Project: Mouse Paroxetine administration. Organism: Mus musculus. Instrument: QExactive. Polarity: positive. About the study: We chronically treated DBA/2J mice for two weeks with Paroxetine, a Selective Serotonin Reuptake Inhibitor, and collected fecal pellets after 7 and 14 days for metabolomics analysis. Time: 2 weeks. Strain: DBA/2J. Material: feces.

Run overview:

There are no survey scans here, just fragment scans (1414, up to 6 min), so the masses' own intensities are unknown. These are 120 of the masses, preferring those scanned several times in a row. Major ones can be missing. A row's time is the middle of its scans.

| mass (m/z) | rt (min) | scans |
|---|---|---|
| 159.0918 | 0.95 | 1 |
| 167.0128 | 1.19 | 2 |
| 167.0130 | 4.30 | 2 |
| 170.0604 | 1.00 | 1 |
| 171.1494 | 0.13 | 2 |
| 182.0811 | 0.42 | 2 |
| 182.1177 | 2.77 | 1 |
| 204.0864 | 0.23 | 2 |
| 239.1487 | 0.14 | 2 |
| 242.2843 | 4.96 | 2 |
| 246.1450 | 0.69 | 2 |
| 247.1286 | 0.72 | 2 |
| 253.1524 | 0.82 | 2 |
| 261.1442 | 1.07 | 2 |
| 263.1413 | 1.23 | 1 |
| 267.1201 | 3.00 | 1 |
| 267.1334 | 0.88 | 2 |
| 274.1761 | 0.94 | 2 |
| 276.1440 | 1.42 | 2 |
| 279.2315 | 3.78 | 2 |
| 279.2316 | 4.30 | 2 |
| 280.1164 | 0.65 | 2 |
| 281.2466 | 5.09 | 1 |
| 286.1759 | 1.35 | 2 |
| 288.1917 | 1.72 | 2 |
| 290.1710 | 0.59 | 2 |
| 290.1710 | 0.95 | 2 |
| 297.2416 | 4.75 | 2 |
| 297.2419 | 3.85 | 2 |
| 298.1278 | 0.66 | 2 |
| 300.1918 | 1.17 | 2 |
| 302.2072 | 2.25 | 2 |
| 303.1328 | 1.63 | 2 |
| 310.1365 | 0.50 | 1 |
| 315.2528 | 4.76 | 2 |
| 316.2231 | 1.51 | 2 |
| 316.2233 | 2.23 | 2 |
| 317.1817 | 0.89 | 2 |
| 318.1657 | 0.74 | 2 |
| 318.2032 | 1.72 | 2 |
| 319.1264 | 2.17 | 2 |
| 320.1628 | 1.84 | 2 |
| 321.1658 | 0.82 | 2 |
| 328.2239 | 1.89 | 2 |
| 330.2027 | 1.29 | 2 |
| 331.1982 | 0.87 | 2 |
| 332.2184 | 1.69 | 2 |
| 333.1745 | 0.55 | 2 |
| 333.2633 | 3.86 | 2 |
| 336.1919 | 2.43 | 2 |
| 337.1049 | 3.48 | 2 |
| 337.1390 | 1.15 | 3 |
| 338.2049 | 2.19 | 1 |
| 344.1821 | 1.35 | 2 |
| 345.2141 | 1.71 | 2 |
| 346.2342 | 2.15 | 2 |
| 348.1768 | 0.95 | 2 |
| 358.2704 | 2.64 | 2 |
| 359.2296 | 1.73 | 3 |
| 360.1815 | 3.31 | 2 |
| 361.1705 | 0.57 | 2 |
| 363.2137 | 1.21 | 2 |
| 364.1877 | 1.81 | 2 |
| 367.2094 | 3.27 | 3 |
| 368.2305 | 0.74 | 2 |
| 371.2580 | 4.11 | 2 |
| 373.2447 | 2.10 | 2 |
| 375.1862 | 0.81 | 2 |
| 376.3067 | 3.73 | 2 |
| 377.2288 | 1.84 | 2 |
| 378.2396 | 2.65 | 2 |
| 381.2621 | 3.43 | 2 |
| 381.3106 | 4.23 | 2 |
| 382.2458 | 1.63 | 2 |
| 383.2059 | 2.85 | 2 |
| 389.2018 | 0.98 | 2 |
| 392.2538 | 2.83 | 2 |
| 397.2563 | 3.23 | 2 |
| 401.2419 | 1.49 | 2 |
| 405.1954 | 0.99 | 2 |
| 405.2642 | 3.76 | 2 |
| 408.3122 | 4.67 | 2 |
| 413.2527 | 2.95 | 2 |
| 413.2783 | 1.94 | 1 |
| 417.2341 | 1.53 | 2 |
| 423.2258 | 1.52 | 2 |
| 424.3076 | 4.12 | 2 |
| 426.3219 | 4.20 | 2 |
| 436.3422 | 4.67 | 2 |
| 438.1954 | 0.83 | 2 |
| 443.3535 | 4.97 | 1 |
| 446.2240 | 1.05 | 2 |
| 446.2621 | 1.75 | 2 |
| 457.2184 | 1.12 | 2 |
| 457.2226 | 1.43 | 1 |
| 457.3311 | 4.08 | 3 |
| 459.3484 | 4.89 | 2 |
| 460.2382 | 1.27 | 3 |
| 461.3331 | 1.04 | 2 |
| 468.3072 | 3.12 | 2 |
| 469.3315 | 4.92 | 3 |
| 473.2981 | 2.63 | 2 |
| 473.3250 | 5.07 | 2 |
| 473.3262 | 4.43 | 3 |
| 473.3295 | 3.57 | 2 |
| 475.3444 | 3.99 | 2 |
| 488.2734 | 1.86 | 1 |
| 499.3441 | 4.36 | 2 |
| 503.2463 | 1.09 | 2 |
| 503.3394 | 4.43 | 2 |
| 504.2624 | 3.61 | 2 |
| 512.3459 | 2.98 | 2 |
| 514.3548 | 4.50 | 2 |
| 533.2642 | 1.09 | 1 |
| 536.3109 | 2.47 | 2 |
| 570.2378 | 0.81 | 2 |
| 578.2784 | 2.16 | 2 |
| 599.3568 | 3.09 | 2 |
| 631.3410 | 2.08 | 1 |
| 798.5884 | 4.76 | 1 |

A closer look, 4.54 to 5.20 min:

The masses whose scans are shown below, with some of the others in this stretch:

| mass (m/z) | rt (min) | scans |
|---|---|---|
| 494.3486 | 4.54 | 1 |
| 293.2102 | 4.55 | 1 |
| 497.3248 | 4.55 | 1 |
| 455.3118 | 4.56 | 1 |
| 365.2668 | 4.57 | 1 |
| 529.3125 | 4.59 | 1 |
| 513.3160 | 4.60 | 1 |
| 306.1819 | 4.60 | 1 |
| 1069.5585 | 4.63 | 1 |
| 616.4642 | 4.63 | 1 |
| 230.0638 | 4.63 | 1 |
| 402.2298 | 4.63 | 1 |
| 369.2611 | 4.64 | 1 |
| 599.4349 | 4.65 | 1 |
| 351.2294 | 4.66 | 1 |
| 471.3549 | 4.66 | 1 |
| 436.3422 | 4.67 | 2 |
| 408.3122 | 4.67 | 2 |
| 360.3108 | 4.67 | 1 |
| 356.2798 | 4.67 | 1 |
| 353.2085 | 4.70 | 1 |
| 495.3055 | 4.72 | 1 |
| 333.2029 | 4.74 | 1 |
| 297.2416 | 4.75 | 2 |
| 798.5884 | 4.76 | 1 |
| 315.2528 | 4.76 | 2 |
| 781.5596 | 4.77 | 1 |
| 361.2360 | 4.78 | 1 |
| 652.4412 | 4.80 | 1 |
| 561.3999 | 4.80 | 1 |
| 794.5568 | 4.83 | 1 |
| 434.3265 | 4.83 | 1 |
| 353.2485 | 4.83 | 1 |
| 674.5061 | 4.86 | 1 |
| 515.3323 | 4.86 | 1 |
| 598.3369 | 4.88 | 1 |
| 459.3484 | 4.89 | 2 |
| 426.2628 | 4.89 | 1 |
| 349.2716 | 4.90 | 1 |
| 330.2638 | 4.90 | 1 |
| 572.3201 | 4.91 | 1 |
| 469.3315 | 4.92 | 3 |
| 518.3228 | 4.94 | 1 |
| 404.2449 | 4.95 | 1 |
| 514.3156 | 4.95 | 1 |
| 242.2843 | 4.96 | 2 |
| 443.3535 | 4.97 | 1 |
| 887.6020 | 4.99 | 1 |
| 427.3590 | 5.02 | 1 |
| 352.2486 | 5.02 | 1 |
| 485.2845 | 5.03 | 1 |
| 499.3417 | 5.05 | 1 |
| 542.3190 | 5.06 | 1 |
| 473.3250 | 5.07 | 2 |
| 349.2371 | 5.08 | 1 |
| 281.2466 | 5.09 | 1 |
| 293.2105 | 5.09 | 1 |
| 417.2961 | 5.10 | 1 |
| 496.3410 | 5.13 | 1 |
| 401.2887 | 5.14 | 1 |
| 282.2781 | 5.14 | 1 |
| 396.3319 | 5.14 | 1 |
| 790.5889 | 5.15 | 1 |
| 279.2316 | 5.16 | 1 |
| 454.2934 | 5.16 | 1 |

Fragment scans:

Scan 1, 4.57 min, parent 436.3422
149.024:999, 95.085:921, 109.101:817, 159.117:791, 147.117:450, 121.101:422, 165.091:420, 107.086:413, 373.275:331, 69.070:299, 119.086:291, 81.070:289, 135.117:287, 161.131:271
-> Likely formula C26H42O4 ([M+NH4]+, ion C26H46NO4+). Confidence 0.82.
Peak formulas, by exact mass: m/z 373.275 C24H37O3+ | m/z 165.091 C10H13O2+ | m/z 159.117 C12H15+ | m/z 149.024 C8H5O3+ | m/z 147.117 C11H15+ | m/z 135.117 C10H15+ | m/z 121.101 C9H13+ | m/z 119.086 C9H11+ | m/z 109.101 C8H13+ | m/z 107.086 C8H11+ | m/z 95.085 C7H11+ | m/z 81.070 C6H9+ | m/z 69.070 C5H9+

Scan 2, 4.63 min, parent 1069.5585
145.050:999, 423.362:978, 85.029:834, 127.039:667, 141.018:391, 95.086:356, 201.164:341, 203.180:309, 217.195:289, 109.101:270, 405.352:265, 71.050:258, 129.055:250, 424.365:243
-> Likely Soyasaponin bg, CC1=C(O)C(=O)CC(OC2CC(C)(C)CC3C4=CCC5C6(C)CCC(OC7OC(C(=O)O)C(O)C(O)C7OC7OC(CO)C(O)C(O)C7OC7OC(C)C(O)C(O)C7O)C(C)(CO)C6CCC5(C)C4(C)CCC23C)O1 or a close isomer (C54H84O21, [M+H]+). Confidence 0.90.
Chance of each structure: Soyasaponin bg, CC1=C(O)C(=O)CC(OC2CC(C)(C)CC3C4=CCC5C6(C)CCC(OC7OC(C(=O)O)C(O)C(O)C7OC7OC(CO)C(O)C(O)C7OC7OC(C)C(O)C(O)C7O)C(C)(CO)C6CCC5(C)C4(C)CCC23C)O1 as [M+H]+: 0.21 | Primulic acid, CC1OC(OC2C(OC3CCC4(C)C(CCC5(C)C4CC=C4C6CC(C)(C)CCC6(CO)C(O)CC45C)C3(C)C)OC(C(=O)O)C(OC3OC(COC4OC(CO)C(O)C(O)C4O)C(O)C(O)C3O)C2O)C(O)C(O)C1O as [M+H-2H2O]+: 0.03 | something else: 0.76
Peak formulas, by exact mass: m/z 423.362 C30H47O+ | m/z 405.352 C30H45+ | m/z 217.195 C16H25+ | m/z 203.180 C15H23+ | m/z 201.164 C15H21+ | m/z 145.050 C6H9O4+ | m/z 141.018 C6H5O4+ | m/z 129.055 C6H9O3+ | m/z 127.039 C6H7O3+ | m/z 109.101 C8H13+ | m/z 95.086 C7H11+ | m/z 85.029 C4H5O2+ | m/z 71.050 C4H7O+

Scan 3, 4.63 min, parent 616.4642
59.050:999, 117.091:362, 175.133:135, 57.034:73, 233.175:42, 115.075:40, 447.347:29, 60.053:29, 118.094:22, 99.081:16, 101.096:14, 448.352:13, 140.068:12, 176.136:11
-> [M+NH4]+ of C30H62O11, probably PPG (10), CC(O)COC(C)COC(C)COC(C)COC(C)COC(C)COC(C)COC(C)COC(C)COC(C)CO. Confidence 0.81. Class: Organooxygen compounds.
Chance of each structure for C30H62O11 [M+NH4]+: PPG (10), CC(O)COC(C)COC(C)COC(C)COC(C)COC(C)COC(C)COC(C)COC(C)COC(C)CO: 0.81 | CC(O)COC(C)COC(C)COC(C)COC(C)COCC(C)OCC(C)OCC(C)OCC(C)OCC(C)O: 0.06 | something else: 0.13
Peak formulas, by exact mass: m/z 233.175 C12H25O4+ | m/z 175.133 C9H19O3+ | m/z 117.091 C6H13O2+ | m/z 115.075 C6H11O2+ | m/z 59.050 C3H7O+ | m/z 57.034 C3H5O+

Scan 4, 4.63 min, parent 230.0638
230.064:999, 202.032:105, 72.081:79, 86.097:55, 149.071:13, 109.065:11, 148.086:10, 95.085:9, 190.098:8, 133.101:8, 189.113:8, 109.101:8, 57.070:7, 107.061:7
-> Best ion formula, uncertain: C13H12NOS+. This spectrum alone may not be enough to confirm it.

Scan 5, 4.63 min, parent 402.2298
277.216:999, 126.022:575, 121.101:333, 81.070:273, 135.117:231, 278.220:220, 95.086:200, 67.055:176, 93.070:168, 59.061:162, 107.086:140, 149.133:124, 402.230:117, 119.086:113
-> Tentatively the lipid FA 18:3;O amide of taurine (C20H35NO5S, [M+H]+). Confidence 0.62.
Peak formulas, by exact mass: m/z 402.230 precursor | m/z 277.216 C18H29O2+ | m/z 149.133 C11H17+ | m/z 135.117 C10H15+ | m/z 126.022 C2H8NO3S+ | m/z 121.101 C9H13+ | m/z 119.086 C9H11+ | m/z 107.086 C8H11+ | m/z 95.086 C7H11+ | m/z 93.070 C7H9+ | m/z 81.070 C6H9+ | m/z 67.055 C5H7+

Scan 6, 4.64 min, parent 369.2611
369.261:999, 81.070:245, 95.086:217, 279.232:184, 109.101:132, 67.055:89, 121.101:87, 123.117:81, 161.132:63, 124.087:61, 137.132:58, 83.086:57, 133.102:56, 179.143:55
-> Tentative formulas, best first: C21H37O5+, score 0.19. Low-mass fragments fit 161.132 C12H17+, 137.132 C10H17+, 133.102 C10H13+, 123.117 C9H15+, 121.101 C9H13+, 109.101 C8H13+, 95.086 C7H11+, 83.086 C6H11+, 81.070 C6H9+, 67.055 C5H7+.

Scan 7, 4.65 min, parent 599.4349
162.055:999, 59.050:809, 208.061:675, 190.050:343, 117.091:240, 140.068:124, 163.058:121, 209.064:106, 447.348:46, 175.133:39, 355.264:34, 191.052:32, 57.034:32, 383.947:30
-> Best ion formula, uncertain: C30H63O11+. Some main peaks are unassigned, so the spectrum may be mixed.

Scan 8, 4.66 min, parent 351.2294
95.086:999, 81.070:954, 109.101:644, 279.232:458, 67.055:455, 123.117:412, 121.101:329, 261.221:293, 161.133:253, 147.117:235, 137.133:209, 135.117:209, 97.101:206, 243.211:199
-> Best ion formula, uncertain: C24H31O2+. Possibly formed in the source. Confidence 0.62.
Peak formulas, by exact mass: m/z 243.211 C18H27+ | m/z 161.133 C12H17+ | m/z 147.117 C11H15+ | m/z 137.133 C10H17+ | m/z 135.117 C10H15+ | m/z 123.117 C9H15+ | m/z 121.101 C9H13+ | m/z 109.101 C8H13+ | m/z 97.101 C7H13+ | m/z 95.086 C7H11+ | m/z 81.070 C6H9+ | m/z 67.055 C5H7+

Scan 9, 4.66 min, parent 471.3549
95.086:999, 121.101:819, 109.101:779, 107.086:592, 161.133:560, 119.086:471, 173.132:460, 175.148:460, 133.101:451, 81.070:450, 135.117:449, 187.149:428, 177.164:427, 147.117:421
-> Low-mass fragments fit 173.132 C13H17+, 161.133 C12H17+, 147.117 C11H15+, 135.117 C10H15+, 133.101 C10H13+, 121.101 C9H13+, 119.086 C9H11+, 109.101 C8H13+, 107.086 C8H11+, 95.086 C7H11+, 81.070 C6H9+.

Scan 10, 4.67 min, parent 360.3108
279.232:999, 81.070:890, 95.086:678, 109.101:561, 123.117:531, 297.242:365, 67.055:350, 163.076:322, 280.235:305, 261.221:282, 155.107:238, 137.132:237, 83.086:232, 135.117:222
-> Likely formula C20H38O4 ([M+NH4]+, ion C20H42NO4+). Confidence 0.87.
Peak formulas, by exact mass: m/z 297.242 C18H33O3+ | m/z 279.232 C18H31O2+ | m/z 261.221 C18H29O+ | m/z 155.107 C9H15O2+ | m/z 137.132 C10H17+ | m/z 135.117 C10H15+ | m/z 123.117 C9H15+ | m/z 109.101 C8H13+ | m/z 95.086 C7H11+ | m/z 83.086 C6H11+ | m/z 81.070 C6H9+ | m/z 67.055 C5H7+

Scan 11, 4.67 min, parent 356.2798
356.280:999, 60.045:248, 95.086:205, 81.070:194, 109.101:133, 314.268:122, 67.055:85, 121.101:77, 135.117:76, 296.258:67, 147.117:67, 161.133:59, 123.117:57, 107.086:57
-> Likely formula C20H37NO4 ([M+H]+, ion C20H38NO4+). Confidence 0.77.
Peak formulas, by exact mass: m/z 356.280 precursor | m/z 314.268 C18H36NO3+ | m/z 296.258 C18H34NO2+ | m/z 161.133 C12H17+ | m/z 147.117 C11H15+ | m/z 135.117 C10H15+ | m/z 123.117 C9H15+ | m/z 121.101 C9H13+ | m/z 109.101 C8H13+ | m/z 107.086 C8H11+ | m/z 95.086 C7H11+ | m/z 81.070 C6H9+ | m/z 67.055 C5H7+ | m/z 60.045 C2H6NO+

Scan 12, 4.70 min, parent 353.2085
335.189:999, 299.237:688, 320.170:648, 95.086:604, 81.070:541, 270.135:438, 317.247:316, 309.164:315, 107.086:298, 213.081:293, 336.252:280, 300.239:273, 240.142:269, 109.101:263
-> Ion formula C18H34KO4+; adduct and structure open. This ion alone may not settle the call.

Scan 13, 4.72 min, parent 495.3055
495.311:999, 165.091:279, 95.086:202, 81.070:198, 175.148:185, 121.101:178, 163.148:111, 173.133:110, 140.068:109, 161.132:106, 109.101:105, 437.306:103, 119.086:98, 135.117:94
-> Low-mass fragments fit 173.133 C13H17+, 163.148 C12H19+, 161.132 C12H17+, 135.117 C10H15+, 121.101 C9H13+, 119.086 C9H11+, 109.101 C8H13+, 95.086 C7H11+, 81.070 C6H9+.

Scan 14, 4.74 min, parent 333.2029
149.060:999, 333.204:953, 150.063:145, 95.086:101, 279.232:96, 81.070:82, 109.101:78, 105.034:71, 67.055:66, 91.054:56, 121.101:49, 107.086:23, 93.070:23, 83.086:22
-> Likely formula C18H30O4 ([M+Na]+, ion C18H30NaO4+). This scan alone may not settle the call. Confidence 0.72.
Peak formulas, by exact mass: m/z 333.204 precursor | m/z 149.060 C9H9O2+ | m/z 121.101 C9H13+ | m/z 109.101 C8H13+ | m/z 105.034 C7H5O+ | m/z 95.086 C7H11+ | m/z 91.054 C7H7+ | m/z 81.070 C6H9+ | m/z 67.055 C5H7+

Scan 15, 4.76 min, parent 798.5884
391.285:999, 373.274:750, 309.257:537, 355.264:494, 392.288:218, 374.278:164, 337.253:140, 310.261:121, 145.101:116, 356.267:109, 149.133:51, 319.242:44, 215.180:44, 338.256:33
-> Likely 12-Ketolithocholic acid, CC(CCC(=O)O)C1CCC2C3CCC4CC(O)CCC4(C)C3CC(=O)C12C or a close isomer (C24H38O4, [2M+NH4]+). This ion alone may not settle the call. Confidence 0.75.
Peak formulas, by exact mass: m/z 391.285 C24H39O4+ | m/z 373.274 C24H37O3+ | m/z 355.264 C24H35O2+ | m/z 337.253 C24H33O+ | m/z 319.242 C24H31+ | m/z 309.257 C23H33+ | m/z 215.180 C16H23+ | m/z 149.133 C11H17+ | m/z 145.101 C11H13+

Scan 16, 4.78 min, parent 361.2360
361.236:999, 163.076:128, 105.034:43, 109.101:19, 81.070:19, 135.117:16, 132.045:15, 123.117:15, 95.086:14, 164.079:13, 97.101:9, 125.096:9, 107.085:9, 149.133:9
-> Likely formula C20H34O4 ([M+Na]+, ion C20H34NaO4+). This scan alone may not settle the call. Confidence 0.86.
Peak formulas, by exact mass: m/z 361.236 precursor | m/z 163.076 C10H11O2+ | m/z 149.133 C11H17+ | m/z 135.117 C10H15+ | m/z 125.096 C8H13O+ | m/z 123.117 C9H15+ | m/z 109.101 C8H13+ | m/z 107.085 C8H11+ | m/z 105.034 C7H5O+ | m/z 97.101 C7H13+ | m/z 95.086 C7H11+ | m/z 81.070 C6H9+

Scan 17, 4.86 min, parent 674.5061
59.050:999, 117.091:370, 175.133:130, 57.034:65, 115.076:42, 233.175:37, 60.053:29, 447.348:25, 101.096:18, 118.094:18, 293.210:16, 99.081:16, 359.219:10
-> [M+NH4]+ of C33H68O12, probably PPG (11), CC(O)COC(C)COC(C)COC(C)COC(C)COC(C)COC(C)COC(C)COC(C)COC(C)COC(C)CO. Confidence 0.85.
Chance of each structure for C33H68O12 [M+NH4]+: PPG (11), CC(O)COC(C)COC(C)COC(C)COC(C)COC(C)COC(C)COC(C)COC(C)COC(C)COC(C)CO: 0.85 | something else: 0.15
Peak formulas, by exact mass: m/z 175.133 C9H19O3+ | m/z 117.091 C6H13O2+ | m/z 115.076 C6H11O2+ | m/z 59.050 C3H7O+ | m/z 57.034 C3H5O+

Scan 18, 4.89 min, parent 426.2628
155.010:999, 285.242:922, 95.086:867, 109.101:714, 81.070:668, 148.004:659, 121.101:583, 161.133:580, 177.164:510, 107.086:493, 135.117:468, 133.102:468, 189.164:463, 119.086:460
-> Best ion formula, uncertain: C26H36NO4+. Confidence 0.55.
Peak formulas, by exact mass: m/z 189.164 C14H21+ | m/z 177.164 C13H21+ | m/z 161.133 C12H17+ | m/z 135.117 C10H15+ | m/z 133.102 C10H13+ | m/z 121.101 C9H13+ | m/z 119.086 C9H11+ | m/z 109.101 C8H13+ | m/z 107.086 C8H11+ | m/z 95.086 C7H11+ | m/z 81.070 C6H9+

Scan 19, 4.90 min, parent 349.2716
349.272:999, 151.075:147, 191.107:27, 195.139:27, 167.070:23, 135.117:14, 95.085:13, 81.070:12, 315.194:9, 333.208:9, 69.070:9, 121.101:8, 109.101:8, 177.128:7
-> Tentative formulas, best first: C22H37O3+, score 0.30. Low-mass fragments fit 135.117 C10H15+, 121.101 C9H13+, 109.101 C8H13+, 95.085 C7H11+, 81.070 C6H9+, 69.070 C5H9+.

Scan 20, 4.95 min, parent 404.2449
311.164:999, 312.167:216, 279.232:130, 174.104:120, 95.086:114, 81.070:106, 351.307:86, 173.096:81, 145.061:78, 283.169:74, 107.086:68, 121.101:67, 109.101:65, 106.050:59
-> Low-mass fragments fit 121.101 C9H13+, 109.101 C8H13+, 107.086 C8H11+, 106.050 C3H8NO3+, 95.086 C7H11+, 81.070 C6H9+.

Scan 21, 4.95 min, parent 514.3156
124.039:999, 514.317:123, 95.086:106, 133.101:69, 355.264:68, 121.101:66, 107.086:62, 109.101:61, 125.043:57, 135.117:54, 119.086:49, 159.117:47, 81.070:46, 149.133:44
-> Tentatively CC(CCC(=O)O)C1CCC2C3C(O)CC4CC(OC(=O)c5ccncc5)CCC4(C)C3CC(O)C12C or a related isomer (C30H43NO6, [M+H]+). Confidence 0.51.
Chance of each structure for C30H43NO6 [M+H]+: CC(CCC(=O)O)C1CCC2C3C(O)CC4CC(OC(=O)c5ccncc5)CCC4(C)C3CC(O)C12C: 0.40 | CC(CCC(=O)O)C1CCC2C3C(O)CC4CC(OC(=O)c5cccnc5)CCC4(C)C3CC(O)C12C (in silico): 0.06 | something else: 0.54
Peak formulas, by exact mass: m/z 514.317 precursor | m/z 355.264 C24H35O2+ | m/z 159.117 C12H15+ | m/z 149.133 C11H17+ | m/z 135.117 C10H15+ | m/z 133.101 C10H13+ | m/z 124.039 C6H6NO2+ | m/z 121.101 C9H13+ | m/z 119.086 C9H11+ | m/z 109.101 C8H13+ | m/z 107.086 C8H11+ | m/z 95.086 C7H11+ | m/z 81.070 C6H9+

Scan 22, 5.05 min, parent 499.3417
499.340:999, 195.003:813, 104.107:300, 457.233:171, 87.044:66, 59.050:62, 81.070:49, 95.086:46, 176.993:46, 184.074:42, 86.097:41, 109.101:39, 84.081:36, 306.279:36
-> Best ion formula, uncertain: C29H48NaO5+. This scan alone may not settle the call. Some main peaks are unassigned, so the spectrum may be mixed.

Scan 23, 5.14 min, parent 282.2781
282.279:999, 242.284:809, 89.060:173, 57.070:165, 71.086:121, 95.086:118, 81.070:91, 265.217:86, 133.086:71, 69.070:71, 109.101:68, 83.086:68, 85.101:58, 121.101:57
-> Tentative formulas, best first: C18H36NO+, score 0.34. Low-mass fragments fit 109.101 C8H13+, 95.086 C7H11+, 85.101 C6H13+, 83.086 C6H11+, 81.070 C6H9+, 71.086 C5H11+, 69.070 C5H9+, 57.070 C4H9+.

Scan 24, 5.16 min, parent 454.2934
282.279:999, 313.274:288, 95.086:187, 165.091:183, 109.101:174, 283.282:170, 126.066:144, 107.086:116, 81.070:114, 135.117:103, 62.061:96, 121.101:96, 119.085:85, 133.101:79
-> Tentatively the lipid LPE 16:0 (C21H44NO7P, [M+H]+). Confidence 0.50.
Peak formulas, by exact mass: m/z 313.274 C19H37O3+ | m/z 282.279 C18H36NO+ | m/z 165.091 C10H13O2+ | m/z 135.117 C10H15+ | m/z 133.101 C10H13+ | m/z 121.101 C9H13+ | m/z 119.085 C9H11+ | m/z 109.101 C8H13+ | m/z 107.086 C8H11+ | m/z 95.086 C7H11+ | m/z 81.070 C6H9+ | m/z 62.061 C2H8NO+

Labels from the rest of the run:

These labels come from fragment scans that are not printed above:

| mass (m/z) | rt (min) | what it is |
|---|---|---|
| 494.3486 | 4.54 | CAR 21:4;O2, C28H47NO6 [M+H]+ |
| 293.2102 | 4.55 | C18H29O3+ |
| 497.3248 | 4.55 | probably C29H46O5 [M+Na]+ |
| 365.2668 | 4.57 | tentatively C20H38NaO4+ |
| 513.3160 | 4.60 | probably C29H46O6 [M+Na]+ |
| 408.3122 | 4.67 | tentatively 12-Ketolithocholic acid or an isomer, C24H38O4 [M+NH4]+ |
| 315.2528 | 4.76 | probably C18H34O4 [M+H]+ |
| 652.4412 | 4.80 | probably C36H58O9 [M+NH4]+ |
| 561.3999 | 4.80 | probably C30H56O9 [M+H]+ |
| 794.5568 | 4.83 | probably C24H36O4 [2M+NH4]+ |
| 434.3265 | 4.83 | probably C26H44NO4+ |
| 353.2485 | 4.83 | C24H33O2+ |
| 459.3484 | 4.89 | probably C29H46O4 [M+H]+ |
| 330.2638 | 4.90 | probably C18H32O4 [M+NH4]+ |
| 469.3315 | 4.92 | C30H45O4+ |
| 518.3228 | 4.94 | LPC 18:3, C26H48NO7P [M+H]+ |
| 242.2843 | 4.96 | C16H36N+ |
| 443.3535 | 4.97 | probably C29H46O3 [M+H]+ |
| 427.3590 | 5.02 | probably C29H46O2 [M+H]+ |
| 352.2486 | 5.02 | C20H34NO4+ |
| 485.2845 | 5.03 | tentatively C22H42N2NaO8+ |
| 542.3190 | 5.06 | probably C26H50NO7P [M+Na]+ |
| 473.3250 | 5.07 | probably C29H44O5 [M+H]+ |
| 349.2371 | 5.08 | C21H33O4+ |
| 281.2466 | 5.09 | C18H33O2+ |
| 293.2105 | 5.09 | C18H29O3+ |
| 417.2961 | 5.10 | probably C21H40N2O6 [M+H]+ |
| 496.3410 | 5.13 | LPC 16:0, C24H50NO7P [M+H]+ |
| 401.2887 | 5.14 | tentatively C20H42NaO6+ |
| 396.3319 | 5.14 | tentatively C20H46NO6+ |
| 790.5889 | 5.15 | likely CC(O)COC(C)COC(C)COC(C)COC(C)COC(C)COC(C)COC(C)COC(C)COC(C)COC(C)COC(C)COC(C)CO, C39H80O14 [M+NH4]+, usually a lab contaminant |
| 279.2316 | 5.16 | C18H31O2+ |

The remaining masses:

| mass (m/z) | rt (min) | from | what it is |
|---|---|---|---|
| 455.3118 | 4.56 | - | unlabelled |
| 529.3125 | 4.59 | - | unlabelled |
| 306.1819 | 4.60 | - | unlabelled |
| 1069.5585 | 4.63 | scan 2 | likely Soyasaponin bg or an isomer, C54H84O21 [M+H]+ |
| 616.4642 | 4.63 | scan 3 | likely PPG (10), C30H62O11 [M+NH4]+, usually a lab contaminant |
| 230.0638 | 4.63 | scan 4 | tentatively C13H12NOS+ |
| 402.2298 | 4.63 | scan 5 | tentatively FA 18:3;O amide of taurine, C20H35NO5S [M+H]+ |
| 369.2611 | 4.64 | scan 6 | unlabelled |
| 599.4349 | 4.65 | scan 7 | tentatively C30H63O11+ (the spectrum may be mixed) |
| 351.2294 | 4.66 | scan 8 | tentatively C24H31O2+ |
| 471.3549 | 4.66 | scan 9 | unlabelled |
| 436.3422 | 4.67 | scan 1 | probably C26H42O4 [M+NH4]+ |
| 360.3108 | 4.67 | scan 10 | probably C20H38O4 [M+NH4]+ |
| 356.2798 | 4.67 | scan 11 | probably C20H37NO4 [M+H]+ |
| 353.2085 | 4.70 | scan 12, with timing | probably [M+K]+ of the molecule that gives 315.2528 (C18H34O4) |
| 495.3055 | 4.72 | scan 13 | unlabelled |
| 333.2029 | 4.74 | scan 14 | probably C18H30O4 [M+Na]+ |
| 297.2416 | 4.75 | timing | probably [M+H-H2O]+ of the molecule that gives 315.2528 (C18H34O4) |
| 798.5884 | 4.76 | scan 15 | likely 12-Ketolithocholic acid or an isomer, C24H38O4 [2M+NH4]+ |
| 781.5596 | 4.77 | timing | probably [2M+H]+ of the molecule that gives 798.5884 (likely 12-Ketolithocholic acid or an isomer) |
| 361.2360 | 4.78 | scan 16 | probably C20H34O4 [M+Na]+ |
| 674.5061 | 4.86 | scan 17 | likely PPG (11), C33H68O12 [M+NH4]+, usually a lab contaminant |
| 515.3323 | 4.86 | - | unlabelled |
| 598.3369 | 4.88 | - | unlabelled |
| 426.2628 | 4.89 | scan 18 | tentatively C26H36NO4+ |
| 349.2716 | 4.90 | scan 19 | unlabelled |
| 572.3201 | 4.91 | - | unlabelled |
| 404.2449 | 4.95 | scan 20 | unlabelled |
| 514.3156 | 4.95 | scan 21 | tentatively CC(CCC(=O)O)C1CCC2C3C(O)CC4CC(OC(=O)c5ccncc5)CCC4(C)C3CC(O)C12C or an isomer, C30H43NO6 [M+H]+ |
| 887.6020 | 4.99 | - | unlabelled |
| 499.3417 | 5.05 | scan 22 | tentatively C29H48NaO5+ (the spectrum may be mixed) |
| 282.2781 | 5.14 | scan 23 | unlabelled |
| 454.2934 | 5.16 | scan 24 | tentatively LPE 16:0, C21H44NO7P [M+H]+ |

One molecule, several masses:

- At 4.76 min, 2 masses probably come from one molecule, likely 12-Ketolithocholic acid or an isomer (C24H38O4): 798.5884 [2M+NH4]+ and 781.5596 [2M+H]+.
- At 4.76 min, 3 masses probably come from one molecule, C18H34O4: 315.2528 [M+H]+, 353.2085 [M+K]+ and 297.2416 [M+H-H2O]+.